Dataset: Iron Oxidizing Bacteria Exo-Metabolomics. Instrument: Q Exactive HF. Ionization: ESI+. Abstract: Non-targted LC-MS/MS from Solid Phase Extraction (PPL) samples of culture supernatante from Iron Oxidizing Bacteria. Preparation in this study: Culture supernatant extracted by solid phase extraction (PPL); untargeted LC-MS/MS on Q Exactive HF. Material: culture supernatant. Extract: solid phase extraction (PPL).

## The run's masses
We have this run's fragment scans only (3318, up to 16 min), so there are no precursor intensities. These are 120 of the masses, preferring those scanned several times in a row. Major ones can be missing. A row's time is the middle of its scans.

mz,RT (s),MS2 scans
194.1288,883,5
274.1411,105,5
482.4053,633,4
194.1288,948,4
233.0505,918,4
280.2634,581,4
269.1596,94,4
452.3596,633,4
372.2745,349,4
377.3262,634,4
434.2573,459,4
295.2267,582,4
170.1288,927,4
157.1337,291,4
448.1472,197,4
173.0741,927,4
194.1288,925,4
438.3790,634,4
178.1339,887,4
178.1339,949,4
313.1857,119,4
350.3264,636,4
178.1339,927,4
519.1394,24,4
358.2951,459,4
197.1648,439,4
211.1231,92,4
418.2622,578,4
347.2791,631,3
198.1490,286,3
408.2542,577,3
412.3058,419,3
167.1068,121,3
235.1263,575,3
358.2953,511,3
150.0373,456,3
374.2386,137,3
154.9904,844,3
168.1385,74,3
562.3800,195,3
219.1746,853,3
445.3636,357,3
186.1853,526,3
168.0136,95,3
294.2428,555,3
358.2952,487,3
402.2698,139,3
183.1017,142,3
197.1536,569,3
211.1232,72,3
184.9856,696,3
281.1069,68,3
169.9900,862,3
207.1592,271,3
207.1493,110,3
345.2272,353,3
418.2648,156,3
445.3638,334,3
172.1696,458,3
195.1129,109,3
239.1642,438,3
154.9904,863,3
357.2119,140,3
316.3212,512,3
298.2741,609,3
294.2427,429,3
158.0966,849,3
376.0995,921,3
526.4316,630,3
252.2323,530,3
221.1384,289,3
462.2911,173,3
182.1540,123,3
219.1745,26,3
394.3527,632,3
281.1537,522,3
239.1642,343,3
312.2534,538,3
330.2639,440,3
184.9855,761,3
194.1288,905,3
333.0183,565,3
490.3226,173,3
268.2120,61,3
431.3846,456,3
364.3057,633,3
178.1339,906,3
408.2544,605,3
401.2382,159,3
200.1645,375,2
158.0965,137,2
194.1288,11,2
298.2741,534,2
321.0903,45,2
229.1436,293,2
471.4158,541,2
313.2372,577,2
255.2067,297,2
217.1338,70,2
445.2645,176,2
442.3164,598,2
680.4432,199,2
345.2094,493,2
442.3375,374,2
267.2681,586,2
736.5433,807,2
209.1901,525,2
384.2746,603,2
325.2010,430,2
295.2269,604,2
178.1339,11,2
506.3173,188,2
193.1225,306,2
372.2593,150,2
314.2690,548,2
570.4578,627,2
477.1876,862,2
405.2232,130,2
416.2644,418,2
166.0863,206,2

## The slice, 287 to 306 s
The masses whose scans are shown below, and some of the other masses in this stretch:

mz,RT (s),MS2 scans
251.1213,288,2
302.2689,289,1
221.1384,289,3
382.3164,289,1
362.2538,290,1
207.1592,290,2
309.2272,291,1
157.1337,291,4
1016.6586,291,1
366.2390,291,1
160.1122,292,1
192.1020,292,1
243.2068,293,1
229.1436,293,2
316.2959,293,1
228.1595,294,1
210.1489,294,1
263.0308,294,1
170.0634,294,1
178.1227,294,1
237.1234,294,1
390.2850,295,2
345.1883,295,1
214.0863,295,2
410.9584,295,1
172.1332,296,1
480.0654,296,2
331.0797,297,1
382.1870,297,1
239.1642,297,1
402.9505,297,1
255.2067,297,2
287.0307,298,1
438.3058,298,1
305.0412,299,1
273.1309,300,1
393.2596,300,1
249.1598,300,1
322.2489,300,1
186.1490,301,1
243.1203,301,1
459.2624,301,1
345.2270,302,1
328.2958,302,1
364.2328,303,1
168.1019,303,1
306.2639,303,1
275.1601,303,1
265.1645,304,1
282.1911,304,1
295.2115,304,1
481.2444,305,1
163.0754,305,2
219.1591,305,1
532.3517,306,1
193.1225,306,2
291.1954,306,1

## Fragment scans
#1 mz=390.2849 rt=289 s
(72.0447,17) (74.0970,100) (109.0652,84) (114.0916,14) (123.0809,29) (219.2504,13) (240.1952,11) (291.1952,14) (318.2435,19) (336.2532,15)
Likely formula C20H39NO6 ([M+H]+, ion C20H40NO6+). (p = 0.94).
Peak formulas, by exact mass: m/z 72.0447 C3H6NO+ | m/z 74.0970 C4H12N+ | m/z 109.0652 C7H9O+ | m/z 114.0916 C6H12NO+ | m/z 123.0809 C8H11O+ | m/z 318.2435 C20H32NO2+

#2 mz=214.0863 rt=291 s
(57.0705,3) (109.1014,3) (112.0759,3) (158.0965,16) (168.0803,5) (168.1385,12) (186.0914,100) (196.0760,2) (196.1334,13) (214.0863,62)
Composition C13H12NO2+; not identified further. (p = 1.00).
Peak formulas, by exact mass: m/z 158.0965 C11H12N+ (loss of C2O2) | m/z 186.0914 C12H12NO+ (loss of CO) | m/z 214.0863 C13H12NO2+ precursor

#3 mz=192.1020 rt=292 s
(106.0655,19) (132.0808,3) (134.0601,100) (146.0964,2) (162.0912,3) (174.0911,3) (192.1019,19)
Composition C11H14NO2+; not identified further. (p = 1.00).
Peak formulas, by exact mass: m/z 106.0655 C7H8N+ (loss of C4H6O2) | m/z 134.0601 C8H8NO+ (loss of C3H6O) | m/z 192.1019 C11H14NO2+ precursor

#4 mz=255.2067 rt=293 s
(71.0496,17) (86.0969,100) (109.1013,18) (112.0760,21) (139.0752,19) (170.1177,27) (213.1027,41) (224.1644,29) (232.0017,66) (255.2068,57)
Composition C14H27N2O2+; not identified further. A better scan would help confirm this. (p = 0.94).
Peak formulas, by exact mass: m/z 71.0496 C4H7O+ | m/z 86.0969 C5H12N+ | m/z 109.1013 C8H13+ | m/z 112.0760 C6H10NO+ | m/z 139.0752 C8H11O2+ | m/z 170.1177 C9H16NO2+ (loss of C5H11N) | m/z 224.1644 C13H22NO2+ (loss of CH5N) | m/z 255.2068 C14H27N2O2+ precursor

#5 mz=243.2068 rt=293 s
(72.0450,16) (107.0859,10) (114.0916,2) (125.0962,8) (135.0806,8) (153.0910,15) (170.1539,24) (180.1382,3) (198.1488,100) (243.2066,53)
Likely formula C13H26N2O2 ([M+H]+, ion C13H27N2O2+). (p = 0.96). Class: Fatty Acyls.
Peak formulas, by exact mass: m/z 72.0450 C3H6NO+ | m/z 107.0859 C8H11+ | m/z 125.0962 C8H13O+ | m/z 170.1539 C10H20NO+ (loss of C3H7NO) | m/z 198.1488 C11H20NO2+ (loss of C2H7N) | m/z 243.2066 C13H27N2O2+ precursor
Possible structures for C13H26N2O2 [M+H]+ (probability): N,N,N',N'-tetramethylnonanediamide, CN(C)C(=O)CCCCCCCC(=O)N(C)C, p=41% | not listed, p=59%

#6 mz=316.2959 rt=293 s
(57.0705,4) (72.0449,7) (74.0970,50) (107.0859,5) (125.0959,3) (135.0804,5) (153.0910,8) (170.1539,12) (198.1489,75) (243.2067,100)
Low-mass fragments fit 74.0970 C4H12N+, 72.0449 C3H6NO+. Candidate ion formulas, none certain: C17H38N3O2+, score 0.41.

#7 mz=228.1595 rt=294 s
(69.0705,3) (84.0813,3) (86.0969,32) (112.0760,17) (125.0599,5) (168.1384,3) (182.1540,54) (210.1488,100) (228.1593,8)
Likely formula C12H21NO3 ([M+H]+, ion C12H22NO3+). (p = 0.86).
Peak formulas, by exact mass: m/z 86.0969 C5H12N+ | m/z 112.0760 C6H10NO+ | m/z 125.0599 C7H9O2+ | m/z 182.1540 C11H20NO+ (loss of CH2O2) | m/z 210.1488 C12H20NO2+ (loss of H2O) | m/z 228.1593 C12H22NO3+ precursor

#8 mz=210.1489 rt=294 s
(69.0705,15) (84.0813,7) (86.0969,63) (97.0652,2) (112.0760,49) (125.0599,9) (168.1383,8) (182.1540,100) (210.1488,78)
Comes out with scan 7, and the two masses fit one molecule, C12H21NO3, as [M+H]+ there and [M+H-H2O]+ here. That would make the ion C12H20NO2+.
Peak formulas, by exact mass: m/z 69.0705 C5H9+ | m/z 84.0813 C5H10N+ | m/z 86.0969 C5H12N+ | m/z 112.0760 C6H10NO+ (loss of C6H10O) | m/z 125.0599 C7H9O2+ (loss of C5H11N) | m/z 168.1383 C10H18NO+ (loss of C2H2O) | m/z 182.1540 C11H20NO+ (loss of CO) | m/z 210.1488 C12H20NO2+ precursor

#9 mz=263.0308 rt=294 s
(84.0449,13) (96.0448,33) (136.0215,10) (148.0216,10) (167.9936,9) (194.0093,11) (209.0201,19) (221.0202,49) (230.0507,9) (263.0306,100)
Likely formula C12H10N2OS2 ([M+H]+, ion C12H11N2OS2+). (p = 0.85).
Peak formulas, by exact mass: m/z 84.0449 C4H6NO+ | m/z 96.0448 C5H6NO+ | m/z 136.0215 C7H6NS+ | m/z 148.0216 C8H6NS+ | m/z 167.9936 C7H6NS2+ (loss of C5H5NO) | m/z 194.0093 C9H8NS2+ (loss of C3H3NO) | m/z 209.0201 C9H9N2S2+ (loss of C3H2O) | m/z 221.0202 C10H9N2S2+ (loss of C2H2O) | m/z 230.0507 C12H10N2OS+• | m/z 263.0306 C12H11N2OS2+ precursor

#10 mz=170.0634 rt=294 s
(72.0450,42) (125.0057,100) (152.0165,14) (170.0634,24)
Likely formula C8H11NOS ([M+H]+, ion C8H12NOS+). (p = 0.97).
Peak formulas, by exact mass: m/z 72.0450 C3H6NO+ (loss of C5H6S) | m/z 125.0057 C6H5OS+ (loss of C2H7N) | m/z 170.0634 C8H12NOS+ precursor
Possible structures for C8H11NOS [M+H]+ (probability): N,N,5-trimethylthiophene-2-carboxamide, Cc1ccc(C(=O)N(C)C)s1, p=6% | N,N,4-trimethylthiophene-2-carboxamide, Cc1csc(C(=O)N(C)C)c1, p=4% | not listed, p=90%

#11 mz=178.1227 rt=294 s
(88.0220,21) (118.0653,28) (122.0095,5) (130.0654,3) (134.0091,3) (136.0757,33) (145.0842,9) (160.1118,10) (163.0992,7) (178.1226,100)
Likely formula C11H15NO ([M+H]+, ion C11H16NO+). (p = 0.88).
Peak formulas, by exact mass: m/z 118.0653 C8H8N+ (loss of C3H8O) | m/z 130.0654 C9H8N+ | m/z 136.0757 C8H10NO+ (loss of C3H6) | m/z 160.1118 C11H14N+ (loss of H2O) | m/z 163.0992 C10H13NO+• | m/z 178.1226 C11H16NO+ precursor

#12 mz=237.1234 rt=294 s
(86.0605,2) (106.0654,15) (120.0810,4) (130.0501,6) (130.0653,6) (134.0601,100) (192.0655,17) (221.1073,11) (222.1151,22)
Composition C12H17N2O3+; not identified further. (p = 0.99).
Peak formulas, by exact mass: m/z 106.0654 C7H8N+ | m/z 120.0810 C8H10N+ | m/z 130.0501 C5H8NO3+ | m/z 130.0653 C9H8N+ | m/z 134.0601 C8H8NO+ | m/z 192.0655 C10H10NO3+ (loss of C2H7N)

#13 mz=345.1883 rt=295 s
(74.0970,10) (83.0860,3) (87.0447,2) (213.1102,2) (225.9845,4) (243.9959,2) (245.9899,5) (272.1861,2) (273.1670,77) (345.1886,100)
Ion formula probably C15H30NaO7+. Another ion of the same compound would help confirm this.

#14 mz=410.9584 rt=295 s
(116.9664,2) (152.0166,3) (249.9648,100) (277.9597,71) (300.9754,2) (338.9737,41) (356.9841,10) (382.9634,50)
Reads as inorganic or metal-containing ion. (p = 0.80)

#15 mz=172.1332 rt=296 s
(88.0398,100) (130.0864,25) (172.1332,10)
Likely formula C9H17NO2 ([M+H]+, ion C9H18NO2+). (p = 0.82).
Peak formulas, by exact mass: m/z 88.0398 C3H6NO2+ (loss of C6H12) | m/z 130.0864 C6H12NO2+ (loss of C3H6) | m/z 172.1332 C9H18NO2+ precursor

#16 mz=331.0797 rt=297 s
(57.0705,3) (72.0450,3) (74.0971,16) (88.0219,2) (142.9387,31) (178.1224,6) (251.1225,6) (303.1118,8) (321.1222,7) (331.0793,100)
Precursor loses SO3 to 251.1225. Low-mass fragments fit 74.0971 C4H12N+, 72.0450 C3H6NO+, 57.0705 C4H9+.

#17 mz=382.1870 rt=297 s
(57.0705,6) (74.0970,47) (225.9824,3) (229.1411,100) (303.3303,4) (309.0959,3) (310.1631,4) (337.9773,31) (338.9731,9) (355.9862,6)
Low-mass fragments fit 74.0970 C4H12N+, 57.0705 C4H9+.

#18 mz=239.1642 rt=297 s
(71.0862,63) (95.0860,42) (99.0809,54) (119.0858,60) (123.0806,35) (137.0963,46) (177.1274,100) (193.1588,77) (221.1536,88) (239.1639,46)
Composition C14H23O3+; not identified further. (p = 1.00).
Peak formulas, by exact mass: m/z 71.0862 C5H11+ | m/z 95.0860 C7H11+ | m/z 99.0809 C6H11O+ | m/z 119.0858 C9H11+ | m/z 123.0806 C8H11O+ | m/z 137.0963 C9H13O+ | m/z 177.1274 C12H17O+ (loss of C2H6O2) | m/z 193.1588 C13H21O+ (loss of CH2O2) | m/z 221.1536 C14H21O2+ (loss of H2O) | m/z 239.1639 C14H23O3+ precursor

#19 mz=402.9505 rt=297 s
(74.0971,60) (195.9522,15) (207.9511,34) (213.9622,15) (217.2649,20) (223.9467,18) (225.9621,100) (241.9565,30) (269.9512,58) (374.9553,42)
Reads as inorganic or metal-containing ion. (p = 0.65)

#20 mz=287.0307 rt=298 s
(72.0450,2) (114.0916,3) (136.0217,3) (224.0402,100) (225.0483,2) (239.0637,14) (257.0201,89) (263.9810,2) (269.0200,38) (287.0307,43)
Ion formula probably C14H11N2OS2+. (p = 0.79).
Peak formulas, by exact mass: m/z 224.0402 C13H8N2S+• | m/z 239.0637 C14H11N2S+ (loss of OS) | m/z 257.0201 C13H9N2S2+ (loss of CH2O) | m/z 287.0307 C14H11N2OS2+ precursor

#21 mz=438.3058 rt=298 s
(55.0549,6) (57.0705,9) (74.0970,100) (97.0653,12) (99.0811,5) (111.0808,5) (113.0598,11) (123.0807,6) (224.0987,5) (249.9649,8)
Candidate ion formulas, none certain: C21H44NO8+, score 0.74. If C21H44NO8+: assigned product ions: 123.0807 C8H11O+, 113.0598 C6H9O2+, 111.0808 C7H11O+, 99.0811 C6H11O+, 97.0653 C6H9O+, 57.0705 C4H9+, 55.0549 C4H7+.

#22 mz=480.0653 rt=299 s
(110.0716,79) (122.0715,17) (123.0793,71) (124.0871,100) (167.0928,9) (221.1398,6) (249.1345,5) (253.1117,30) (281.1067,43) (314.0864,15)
Low-mass fragments fit 167.0928 C7H11N4O+, 124.0871 C6H10N3+, 122.0715 C6H8N3+, 110.0716 C5H8N3+. Candidate ion formulas, none certain: C12H21N5NaO10P2+, score 0.11.

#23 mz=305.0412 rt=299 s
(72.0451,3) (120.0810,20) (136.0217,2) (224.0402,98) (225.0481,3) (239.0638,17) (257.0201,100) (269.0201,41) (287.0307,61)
Likely formula C14H12N2O2S2 ([M+H]+, ion C14H13N2O2S2+). (p = 0.94).
Peak formulas, by exact mass: m/z 120.0810 C8H10N+ | m/z 224.0402 C13H8N2S+• | m/z 239.0638 C14H11N2S+ (loss of H2O2S) | m/z 257.0201 C13H9N2S2+ (loss of CH4O2) | m/z 269.0201 C14H9N2S2+ (loss of 2 H2O) | m/z 287.0307 C14H11N2OS2+ (loss of H2O)
Possible structures for C14H12N2O2S2 [M+H]+ (probability): [7-(hydroxymethylsulfanyl)phenazin-2-yl]sulfanylmethanol, OCSc1ccc2nc3cc(SCO)ccc3nc2c1, p=24% | not listed, p=76%

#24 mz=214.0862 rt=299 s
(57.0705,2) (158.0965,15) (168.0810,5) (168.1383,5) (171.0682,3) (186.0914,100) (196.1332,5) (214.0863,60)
Composition C13H12NO2+; not identified further. (p = 1.00).
Peak formulas, by exact mass: m/z 158.0965 C11H12N+ (loss of C2O2) | m/z 168.0810 C12H10N+ (loss of CH2O2) | m/z 186.0914 C12H12NO+ (loss of CO) | m/z 214.0863 C13H12NO2+ precursor

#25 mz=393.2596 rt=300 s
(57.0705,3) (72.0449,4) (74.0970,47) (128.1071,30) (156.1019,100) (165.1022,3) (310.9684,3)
Candidate ion formulas, none certain: C18H37N2O7+, score 0.63. If C18H37N2O7+: fragment formulas: 156.1019 C8H14NO2+, 128.1071 C7H14NO+, 74.0970 C4H12N+, 72.0449 C3H6NO+.

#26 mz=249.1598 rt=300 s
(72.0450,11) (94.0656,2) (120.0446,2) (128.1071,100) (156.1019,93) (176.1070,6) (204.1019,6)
[M+H]+ of C14H20N2O2, probably N',N'-dimethyl-N-phenylhexanediamide, CN(C)C(=O)CCCCC(=O)Nc1ccccc1. (p = 0.82). Class: Benzene and substituted derivatives.
Peak formulas, by exact mass: m/z 72.0450 C3H6NO+ | m/z 128.1071 C7H14NO+ | m/z 156.1019 C8H14NO2+ (loss of C6H7N) | m/z 176.1070 C11H14NO+ (loss of C3H7NO) | m/z 204.1019 C12H14NO2+ (loss of C2H7N)
Possible structures for C14H20N2O2 [M+H]+ (probability): N',N'-dimethyl-N-phenylhexanediamide, CN(C)C(=O)CCCCC(=O)Nc1ccccc1, p=82% | not listed, p=18%

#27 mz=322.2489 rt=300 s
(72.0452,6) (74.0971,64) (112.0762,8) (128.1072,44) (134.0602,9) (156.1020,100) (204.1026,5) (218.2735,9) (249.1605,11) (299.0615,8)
Ion formula probably C18H32N3O2+. (p = 0.55).
Peak formulas, by exact mass: m/z 72.0452 C3H6NO+ | m/z 74.0971 C4H12N+ | m/z 112.0762 C6H10NO+ | m/z 128.1072 C7H14NO+ | m/z 134.0602 C8H8NO+ | m/z 156.1020 C8H14NO2+ | m/z 249.1605 C14H21N2O2+ (loss of C4H11N)

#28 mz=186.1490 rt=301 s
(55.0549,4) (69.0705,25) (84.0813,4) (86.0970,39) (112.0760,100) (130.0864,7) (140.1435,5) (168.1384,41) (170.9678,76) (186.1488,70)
Likely formula C10H19NO2 ([M+H]+, ion C10H20NO2+). (p = 0.93).
Peak formulas, by exact mass: m/z 69.0705 C5H9+ | m/z 86.0970 C5H12N+ | m/z 112.0760 C6H10NO+ (loss of C4H10O) | m/z 130.0864 C6H12NO2+ (loss of C4H8) | m/z 140.1435 C9H18N+ (loss of CH2O2) | m/z 168.1384 C10H18NO+ (loss of H2O) | m/z 186.1488 C10H20NO2+ precursor

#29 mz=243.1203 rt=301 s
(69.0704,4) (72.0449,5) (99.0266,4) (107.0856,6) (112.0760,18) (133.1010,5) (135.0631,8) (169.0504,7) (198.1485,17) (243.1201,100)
Composition C10H20NaO5+; not identified further. Another ion of the same compound would help confirm this.

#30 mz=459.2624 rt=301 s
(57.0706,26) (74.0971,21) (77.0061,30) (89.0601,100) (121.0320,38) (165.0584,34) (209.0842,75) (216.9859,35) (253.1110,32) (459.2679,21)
Low-mass fragments fit 89.0601 C4H9O2+, 74.0971 C4H12N+.

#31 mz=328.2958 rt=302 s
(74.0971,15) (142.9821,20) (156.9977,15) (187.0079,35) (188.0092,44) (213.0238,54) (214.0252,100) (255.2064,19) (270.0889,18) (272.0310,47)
Low-mass fragments fit 74.0971 C4H12N+.

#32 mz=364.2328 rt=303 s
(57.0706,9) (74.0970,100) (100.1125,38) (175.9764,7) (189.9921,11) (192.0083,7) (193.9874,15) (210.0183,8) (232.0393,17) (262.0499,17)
Ion formula probably C17H34NO7+. This spectrum alone may not be enough to confirm it. (p = 0.65).
Peak formulas, by exact mass: m/z 57.0706 C4H9+

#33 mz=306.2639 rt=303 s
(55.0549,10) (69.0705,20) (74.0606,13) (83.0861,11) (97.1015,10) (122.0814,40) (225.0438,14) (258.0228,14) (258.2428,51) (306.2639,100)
Likely formula C16H35NO4 ([M+H]+, ion C16H36NO4+). (p = 0.74).
Peak formulas, by exact mass: m/z 55.0549 C4H7+ | m/z 69.0705 C5H9+ | m/z 74.0606 C3H8NO+ | m/z 83.0861 C6H11+ | m/z 97.1015 C7H13+ | m/z 122.0814 C4H12NO3+ | m/z 258.2428 C15H32NO2+ (loss of CH4O2) | m/z 306.2639 C16H36NO4+ precursor
Possible structures for C16H35NO4 [M+H]+ (probability): [O-][N+](CCO)(CCO)CCCCCCCCCCCCO (in silico), p=10% | 2-hydroxy-N,N-bis(2-hydroxyethyl)dodecan-1-amine oxide, CCCCCCCCCCC(O)C[N+]([O-])(CCO)CCO, p=9% | not listed, p=81%

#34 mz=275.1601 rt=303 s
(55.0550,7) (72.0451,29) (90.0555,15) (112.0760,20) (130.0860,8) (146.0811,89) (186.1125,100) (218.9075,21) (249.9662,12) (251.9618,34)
Low-mass fragments fit 146.0811 C6H12NO3+, 112.0760 C6H10NO+, 90.0555 C3H8NO2+, 72.0451 C3H6NO+.

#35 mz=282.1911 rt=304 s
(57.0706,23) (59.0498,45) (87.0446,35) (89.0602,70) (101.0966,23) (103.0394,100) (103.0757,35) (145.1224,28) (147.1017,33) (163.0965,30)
Likely formula C12H24O6 ([M+NH4]+, ion C12H28NO6+). (p = 0.99).
Peak formulas, by exact mass: m/z 57.0706 C4H9+ | m/z 59.0498 C3H7O+ | m/z 87.0446 C4H7O2+ | m/z 89.0602 C4H9O2+ | m/z 101.0966 C6H13O+ | m/z 103.0394 C4H7O3+ | m/z 103.0757 C5H11O2+ | m/z 145.1224 C8H17O2+ | m/z 147.1017 C7H15O3+ | m/z 163.0965 C7H15O4+
Possible structures for C12H24O6 [M+NH4]+ (probability): 2-[2-[2-(2-butoxyethoxy)ethoxy]ethoxy]acetic acid, CCCCOCCOCCOCCOCC(=O)O, p=10% | not listed, p=90%

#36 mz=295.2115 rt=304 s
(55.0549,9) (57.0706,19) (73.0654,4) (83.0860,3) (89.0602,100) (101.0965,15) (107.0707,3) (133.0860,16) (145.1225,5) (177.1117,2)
Tentatively 2-[2-[2-[2-(2-butoxyethoxy)ethoxy]ethoxy]ethoxy]ethanol, CCCCOCCOCCOCCOCCOCCO (C14H30O6, [M+H]+). (p = 0.68).
Peak formulas, by exact mass: m/z 55.0549 C4H7+ | m/z 57.0706 C4H9+ | m/z 73.0654 C4H9O+ | m/z 89.0602 C4H9O2+ | m/z 101.0965 C6H13O+ | m/z 133.0860 C6H13O3+ | m/z 145.1225 C8H17O2+
Possible structures for C14H30O6 [M+H]+ (probability): 2-[2-[2-[2-(2-butoxyethoxy)ethoxy]ethoxy]ethoxy]ethanol, CCCCOCCOCCOCCOCCOCCO, p=68% | not listed, p=32%

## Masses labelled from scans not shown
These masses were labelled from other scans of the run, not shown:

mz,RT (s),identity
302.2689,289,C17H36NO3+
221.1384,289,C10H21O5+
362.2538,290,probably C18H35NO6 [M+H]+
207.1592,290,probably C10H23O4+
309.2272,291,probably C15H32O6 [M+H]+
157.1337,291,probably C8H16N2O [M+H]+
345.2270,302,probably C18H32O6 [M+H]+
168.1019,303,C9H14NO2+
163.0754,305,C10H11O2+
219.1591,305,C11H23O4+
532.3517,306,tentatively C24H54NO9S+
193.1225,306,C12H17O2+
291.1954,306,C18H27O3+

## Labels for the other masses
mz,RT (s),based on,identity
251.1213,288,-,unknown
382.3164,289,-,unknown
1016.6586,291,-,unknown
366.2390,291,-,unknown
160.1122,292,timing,probably [M+H-H2O]+ of the molecule that gives 178.1227 (C11H15NO)
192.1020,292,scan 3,C11H14NO2+
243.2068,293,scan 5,probably C13H26N2O2 [M+H]+
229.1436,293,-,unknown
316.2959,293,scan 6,unknown
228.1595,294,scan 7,probably C12H21NO3 [M+H]+
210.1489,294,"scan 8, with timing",probably [M+H-H2O]+ of the molecule that gives 228.1595 (C12H21NO3)
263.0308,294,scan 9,probably C12H10N2OS2 [M+H]+
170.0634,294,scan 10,probably C8H11NOS [M+H]+
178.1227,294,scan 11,probably C11H15NO [M+H]+
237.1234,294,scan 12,C12H17N2O3+
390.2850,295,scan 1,probably C20H39NO6 [M+H]+
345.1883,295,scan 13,tentatively C15H30NaO7+
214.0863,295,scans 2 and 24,C13H12NO2+
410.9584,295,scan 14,probably an inorganic or metal-containing ion
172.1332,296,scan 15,probably C9H17NO2 [M+H]+
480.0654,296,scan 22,unknown
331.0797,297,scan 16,unknown
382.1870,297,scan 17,unknown
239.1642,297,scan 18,C14H23O3+
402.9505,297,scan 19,probably an inorganic or metal-containing ion
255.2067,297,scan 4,probably C14H27N2O2+
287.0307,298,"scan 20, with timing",probably [M+H-H2O]+ of the molecule that gives 305.0412 (C14H12N2O2S2)
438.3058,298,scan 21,unknown
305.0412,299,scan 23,probably C14H12N2O2S2 [M+H]+
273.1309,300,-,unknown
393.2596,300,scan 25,unknown
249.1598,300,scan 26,"likely N',N'-dimethyl-N-phenylhexanediamide, C14H20N2O2 [M+H]+"
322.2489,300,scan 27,tentatively C18H32N3O2+
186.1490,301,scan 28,probably C10H19NO2 [M+H]+
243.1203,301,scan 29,probably C10H20NaO5+
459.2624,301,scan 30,unknown
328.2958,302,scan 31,unknown
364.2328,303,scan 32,tentatively C17H34NO7+
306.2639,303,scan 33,probably C16H35NO4 [M+H]+
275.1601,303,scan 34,unknown
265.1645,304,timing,probably [M+H]+ of the molecule that gives 282.1911 (C12H24O6)
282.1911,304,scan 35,probably C12H24O6 [M+NH4]+
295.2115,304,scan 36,"tentatively 2-[2-[2-[2-(2-butoxyethoxy)ethoxy]ethoxy]ethoxy]ethanol, C14H30O6 [M+H]+, usually a lab contaminant"
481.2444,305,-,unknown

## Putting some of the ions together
- At 294 s, 2 masses probably come from one molecule, C12H21NO3: 228.1595 [M+H]+ and 210.1489 [M+H-H2O]+.
- At 294 s, 2 masses probably come from one molecule, C11H15NO: 178.1227 [M+H]+ and 160.1122 [M+H-H2O]+.
- At 299 s, 2 masses probably come from one molecule, C14H12N2O2S2: 305.0412 [M+H]+ and 287.0307 [M+H-H2O]+.
- At 304 s, 2 masses probably come from one molecule, C12H24O6: 282.1911 [M+NH4]+ and 265.1645 [M+H]+.